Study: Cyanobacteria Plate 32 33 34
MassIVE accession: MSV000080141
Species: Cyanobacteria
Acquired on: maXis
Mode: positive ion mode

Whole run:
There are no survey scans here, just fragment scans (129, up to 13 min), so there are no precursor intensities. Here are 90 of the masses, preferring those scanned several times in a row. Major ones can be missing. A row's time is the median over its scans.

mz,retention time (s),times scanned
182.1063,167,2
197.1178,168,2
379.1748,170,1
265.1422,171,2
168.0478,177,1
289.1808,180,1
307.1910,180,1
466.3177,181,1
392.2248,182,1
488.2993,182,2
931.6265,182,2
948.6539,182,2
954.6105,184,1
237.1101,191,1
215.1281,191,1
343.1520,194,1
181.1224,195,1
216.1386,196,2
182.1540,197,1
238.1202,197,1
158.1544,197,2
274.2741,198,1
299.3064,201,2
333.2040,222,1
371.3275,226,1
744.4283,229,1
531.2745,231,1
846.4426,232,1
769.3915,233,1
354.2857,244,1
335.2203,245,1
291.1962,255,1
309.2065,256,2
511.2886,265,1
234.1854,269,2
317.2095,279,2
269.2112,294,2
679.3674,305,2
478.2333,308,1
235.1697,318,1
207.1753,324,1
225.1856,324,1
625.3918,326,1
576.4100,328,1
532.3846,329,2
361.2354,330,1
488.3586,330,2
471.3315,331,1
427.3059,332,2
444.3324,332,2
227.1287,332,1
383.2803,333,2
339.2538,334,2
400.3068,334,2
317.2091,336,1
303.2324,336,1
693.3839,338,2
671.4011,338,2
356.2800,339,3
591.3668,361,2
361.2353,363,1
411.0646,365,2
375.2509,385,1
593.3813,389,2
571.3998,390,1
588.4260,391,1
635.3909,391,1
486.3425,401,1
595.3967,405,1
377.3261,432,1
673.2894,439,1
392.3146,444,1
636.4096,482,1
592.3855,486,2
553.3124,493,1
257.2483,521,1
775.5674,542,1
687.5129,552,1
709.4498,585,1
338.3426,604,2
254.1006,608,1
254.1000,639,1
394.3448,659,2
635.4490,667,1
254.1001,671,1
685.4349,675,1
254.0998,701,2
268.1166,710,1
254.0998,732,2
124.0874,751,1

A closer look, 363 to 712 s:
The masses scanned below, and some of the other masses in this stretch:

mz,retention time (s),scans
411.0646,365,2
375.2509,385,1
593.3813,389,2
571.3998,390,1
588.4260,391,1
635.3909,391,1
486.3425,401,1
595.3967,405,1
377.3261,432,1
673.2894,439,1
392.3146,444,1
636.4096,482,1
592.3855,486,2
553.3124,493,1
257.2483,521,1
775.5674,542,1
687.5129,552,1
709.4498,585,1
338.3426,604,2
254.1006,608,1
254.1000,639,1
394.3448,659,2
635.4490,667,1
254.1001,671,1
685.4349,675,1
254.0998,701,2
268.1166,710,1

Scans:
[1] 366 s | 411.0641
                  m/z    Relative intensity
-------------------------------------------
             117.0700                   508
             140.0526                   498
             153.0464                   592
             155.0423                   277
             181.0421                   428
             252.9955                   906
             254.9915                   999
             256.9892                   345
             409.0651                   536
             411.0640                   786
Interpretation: Small ions: 117.0700 C9H9+.

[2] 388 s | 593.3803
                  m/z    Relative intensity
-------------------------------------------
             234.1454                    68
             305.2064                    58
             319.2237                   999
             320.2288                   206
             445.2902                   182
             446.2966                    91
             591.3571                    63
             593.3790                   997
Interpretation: Ion C35H54NaO6+, likely [M+Na]+ of C35H54O6; structure open. Another ion of the same compound would help confirm this. Estimated probability 0.88.

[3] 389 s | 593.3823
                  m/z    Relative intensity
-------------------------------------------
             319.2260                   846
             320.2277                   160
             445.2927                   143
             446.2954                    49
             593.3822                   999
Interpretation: Ion C35H54NaO6+, likely [M+Na]+ of C35H54O6; structure open. Another ion of the same compound would help confirm this. Estimated probability 0.89.

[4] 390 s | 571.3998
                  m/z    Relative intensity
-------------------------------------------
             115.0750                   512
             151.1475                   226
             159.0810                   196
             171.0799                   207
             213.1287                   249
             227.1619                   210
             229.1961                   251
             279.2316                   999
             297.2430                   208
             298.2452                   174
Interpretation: Comes out with scan 2, and together they fit one molecule, C35H54O6, as [M+Na]+ there and [M+H]+ here. That would make the ion C35H55O6+.

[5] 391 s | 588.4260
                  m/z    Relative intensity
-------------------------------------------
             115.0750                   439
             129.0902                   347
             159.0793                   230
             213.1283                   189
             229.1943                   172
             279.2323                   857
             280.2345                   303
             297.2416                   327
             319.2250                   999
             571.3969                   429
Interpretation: Elutes with scan 2, and together they fit one molecule, C35H54O6, as [M+Na]+ there and [M+NH4]+ here. The ion is then C35H58NO6+.

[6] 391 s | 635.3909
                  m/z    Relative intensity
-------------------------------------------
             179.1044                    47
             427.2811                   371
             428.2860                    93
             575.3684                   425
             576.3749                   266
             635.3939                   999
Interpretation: Neutral losses: C2H4O2 to 575.3684. Best ion formula, uncertain: C37H56NaO7+. Estimated probability 0.62.

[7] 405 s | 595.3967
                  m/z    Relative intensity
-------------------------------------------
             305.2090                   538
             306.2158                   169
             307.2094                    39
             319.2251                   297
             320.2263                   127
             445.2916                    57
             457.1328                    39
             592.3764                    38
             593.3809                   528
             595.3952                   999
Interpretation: Tentative formulas, best first: C32H55N2O8+, score 0.12.

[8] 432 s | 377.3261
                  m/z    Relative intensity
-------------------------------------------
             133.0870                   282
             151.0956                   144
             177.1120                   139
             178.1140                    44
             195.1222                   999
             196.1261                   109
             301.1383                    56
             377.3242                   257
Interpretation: Tentatively 2-[2-[2-(2-tridecoxyethoxy)ethoxy]ethoxy]ethanol, CCCCCCCCCCCCCOCCOCCOCCOCCO or a related isomer (C21H44O5, [M+H]+). Estimated probability 0.57. Likely class: Organooxygen compounds.

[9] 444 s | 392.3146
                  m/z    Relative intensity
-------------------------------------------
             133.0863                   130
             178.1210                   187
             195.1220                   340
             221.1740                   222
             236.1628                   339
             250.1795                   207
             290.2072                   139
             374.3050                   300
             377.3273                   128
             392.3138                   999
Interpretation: Neutral losses: H2O to 374.3050. Best ion formula, uncertain: C24H42NO3+. This scan alone may not settle the call.

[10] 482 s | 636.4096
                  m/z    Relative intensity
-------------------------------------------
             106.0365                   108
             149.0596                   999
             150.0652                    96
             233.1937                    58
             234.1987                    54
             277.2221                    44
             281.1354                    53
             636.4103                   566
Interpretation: Ion C35H58NO9+, likely [M+NH4]+ of C35H54O9; structure open. Estimated probability 0.87. Likely class: Benzene and substituted derivatives.
Structure candidates for C35H54O9 [M+NH4]+, most likely first:
CC(C)(C)CC(C)(C)c1ccc(OCCOCCOCCOCCOCCOCCOCCOC(=O)c2ccccc2)cc1 (in silico) (0.17)
CCCCCCCCc1ccc(OCCOCCOCCOCCOCCOCCOCCOC(=O)c2ccccc2)cc1 (0.04)
none of these (0.79)

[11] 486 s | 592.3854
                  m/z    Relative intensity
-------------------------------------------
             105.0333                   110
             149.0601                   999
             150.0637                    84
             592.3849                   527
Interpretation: Peaks explained: 149.0601 C9H9O2+, 105.0333 C7H5O+. Ion C33H54NO8+, likely [M+NH4]+ of C33H50O8; structure open. Estimated probability 0.99. Likely class: Benzene and substituted derivatives.
Structure candidates for C33H50O8 [M+NH4]+, most likely first:
CCCCCCCCc1ccc(OCCOCCOCCOCCOCCOCCOC(=O)c2ccccc2)cc1 (0.16)
CC(C)(C)CC(C)(C)c1ccc(OCCOCCOCCOCCOCCOCCOC(=O)c2ccccc2)cc1 (in silico) (0.15)
none of these (0.69)

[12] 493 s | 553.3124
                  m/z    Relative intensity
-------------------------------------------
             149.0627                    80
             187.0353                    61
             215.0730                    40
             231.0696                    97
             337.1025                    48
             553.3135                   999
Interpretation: Ion formula C31H46NaO7+; adduct and structure open. Another ion of the same compound would help confirm this.

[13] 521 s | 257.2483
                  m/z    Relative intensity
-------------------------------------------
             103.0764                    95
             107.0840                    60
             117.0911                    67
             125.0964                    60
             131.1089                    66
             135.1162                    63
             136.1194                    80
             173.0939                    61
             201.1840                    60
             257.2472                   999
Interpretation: Assigned ions: 135.1162 C10H15+, 117.0911 C6H13O2+, 103.0764 C5H11O2+. Ion C16H33O2+, likely [M+H]+ of C16H32O2; structure open.

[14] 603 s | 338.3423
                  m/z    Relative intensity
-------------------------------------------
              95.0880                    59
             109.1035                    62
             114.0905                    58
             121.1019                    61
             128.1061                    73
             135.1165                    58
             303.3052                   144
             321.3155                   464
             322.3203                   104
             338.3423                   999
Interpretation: Neutral losses: NH3 to 321.3155, H2O + NH3 to 303.3052. Assigned ions: 321.3155 C22H41O+, 303.3052 C22H39+, 128.1061 C7H14NO+, 121.1019 C9H13+. A weak lead: FA 22:1 amide, C22H43NO, [M+H]+. Estimated probability 0.52.

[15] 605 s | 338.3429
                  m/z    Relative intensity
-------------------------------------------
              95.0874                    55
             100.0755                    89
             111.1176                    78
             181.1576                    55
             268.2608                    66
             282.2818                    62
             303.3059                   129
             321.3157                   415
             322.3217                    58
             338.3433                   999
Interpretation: Fragment formulas: 321.3157 C22H41O+, 303.3059 C22H39+, 100.0755 C5H10NO+. Ion C22H44NO+, likely [M+H]+ of C22H43NO; structure open. Estimated probability 0.94.

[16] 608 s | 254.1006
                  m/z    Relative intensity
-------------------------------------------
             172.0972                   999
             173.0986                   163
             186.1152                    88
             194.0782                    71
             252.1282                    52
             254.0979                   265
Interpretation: Ion C10H17NNaO5+, likely [M+Na]+ of C10H17NO5; structure open. Estimated probability 0.91. Likely class: Carboxylic acids and derivatives.
Structure candidates for C10H17NO5 [M+Na]+, most likely first:
2-[acetyl(2-acetyloxyethyl)amino]ethyl acetate, CC(=O)OCCN(CCOC(C)=O)C(C)=O (0.42)
(2-acetamido-3-acetyloxybutyl) acetate, CC(=O)NC(COC(C)=O)C(C)OC(C)=O (0.04)
CC(=O)OCC(COC(C)=O)N(C)C(C)=O (in silico) (0.03)
none of these (0.51)

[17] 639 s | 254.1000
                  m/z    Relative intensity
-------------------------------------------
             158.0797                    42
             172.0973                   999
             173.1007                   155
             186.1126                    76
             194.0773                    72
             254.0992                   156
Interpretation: Ion C10H17NNaO5+, likely [M+Na]+ of C10H17NO5; structure open. Estimated probability 0.91. Likely class: Carboxylic acids and derivatives.
Structure candidates for C10H17NO5 [M+Na]+, most likely first:
2-[acetyl(2-acetyloxyethyl)amino]ethyl acetate, CC(=O)OCCN(CCOC(C)=O)C(C)=O (0.42)
(2-acetamido-3-acetyloxybutyl) acetate, CC(=O)NC(COC(C)=O)C(C)OC(C)=O (0.04)
CC(=O)OCC(COC(C)=O)N(C)C(C)=O (in silico) (0.03)
none of these (0.51)

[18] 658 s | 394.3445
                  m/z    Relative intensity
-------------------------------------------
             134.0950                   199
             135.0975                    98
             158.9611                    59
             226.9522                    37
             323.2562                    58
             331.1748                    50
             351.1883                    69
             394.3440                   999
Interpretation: Ion formula C28H44N+; adduct and structure open. This scan alone may not settle the call.

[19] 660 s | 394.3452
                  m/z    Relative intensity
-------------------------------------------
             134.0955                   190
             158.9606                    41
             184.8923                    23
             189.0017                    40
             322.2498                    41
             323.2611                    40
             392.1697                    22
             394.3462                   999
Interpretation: [M+H]+ of C28H43N, probably DODPA, CC(C)(C)CC(C)(C)c1ccc(Nc2ccc(C(C)(C)CC(C)(C)C)cc2)cc1. Estimated probability 0.74. Likely class: Benzene and substituted derivatives. This scan alone may not settle the call.
Structure candidates for C28H43N [M+H]+, most likely first:
DODPA, CC(C)(C)CC(C)(C)c1ccc(Nc2ccc(C(C)(C)CC(C)(C)C)cc2)cc1 (0.74)
CCC(C)CC(C)(C)c1ccc(Nc2ccc(C(C)(C)CC(C)(C)C)cc2)cc1 (0.04)
none of these (0.22)

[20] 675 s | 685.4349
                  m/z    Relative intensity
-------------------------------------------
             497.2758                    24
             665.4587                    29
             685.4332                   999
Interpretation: Best ion formula, uncertain: C42H63NaO4P+. Another ion of the same compound would help confirm this.

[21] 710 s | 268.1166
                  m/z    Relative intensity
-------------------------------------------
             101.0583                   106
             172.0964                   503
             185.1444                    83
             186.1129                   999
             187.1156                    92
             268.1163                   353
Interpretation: Peaks explained: 186.1129 C9H16NO3+, 172.0964 C8H14NO3+. Ion C11H19NNaO5+, likely [M+Na]+ of C11H19NO5; structure open. Estimated probability 0.96. Likely class: Carboxylic acids and derivatives.
Structure candidates for C11H19NO5 [M+Na]+, most likely first:
CCC(=O)OCCN(CCOC(C)=O)C(C)=O (in silico) (0.11)
2-[formyl(2-propanoyloxyethyl)amino]ethyl propanoate, CCC(=O)OCCN(C=O)CCOC(=O)CC (0.09)
none of these (0.80)

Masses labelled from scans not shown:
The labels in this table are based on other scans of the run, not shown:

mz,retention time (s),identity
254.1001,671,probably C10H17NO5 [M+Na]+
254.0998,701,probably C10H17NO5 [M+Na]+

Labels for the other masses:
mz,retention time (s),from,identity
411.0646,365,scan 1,unlabelled
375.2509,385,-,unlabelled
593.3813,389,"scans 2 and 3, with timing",probably [M+Na]+ of the molecule that gives 588.4260 (C35H54O6)
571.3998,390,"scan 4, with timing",probably [M+H]+ of the molecule that gives 588.4260 (C35H54O6)
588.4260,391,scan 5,probably C35H54O6 [M+NH4]+
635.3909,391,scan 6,tentatively C37H56NaO7+
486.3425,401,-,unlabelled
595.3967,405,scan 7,unlabelled
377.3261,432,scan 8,"tentatively 2-[2-[2-(2-tridecoxyethoxy)ethoxy]ethoxy]ethanol or an isomer, C21H44O5 [M+H]+, usually a lab contaminant"
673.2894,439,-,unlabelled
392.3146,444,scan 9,tentatively C24H42NO3+
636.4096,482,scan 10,probably C35H54O9 [M+NH4]+
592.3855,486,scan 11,probably C33H50O8 [M+NH4]+
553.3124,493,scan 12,probably C31H46NaO7+
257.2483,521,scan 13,probably C16H32O2 [M+H]+
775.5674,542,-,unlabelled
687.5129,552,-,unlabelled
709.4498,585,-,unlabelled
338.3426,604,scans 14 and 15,"tentatively FA 22:1 amide, C22H43NO [M+H]+, usually a lab contaminant"
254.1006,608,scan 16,probably C10H17NO5 [M+Na]+
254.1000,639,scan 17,probably C10H17NO5 [M+Na]+
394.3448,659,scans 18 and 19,"likely DODPA, C28H43N [M+H]+, usually a lab contaminant"
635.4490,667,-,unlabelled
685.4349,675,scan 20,tentatively C42H63NaO4P+
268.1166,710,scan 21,probably C11H19NO5 [M+Na]+

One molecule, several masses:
- At 391 s, 3 masses probably come from one molecule, C35H54O6: 588.4260 [M+NH4]+, 571.3998 [M+H]+ and 593.3813 [M+Na]+.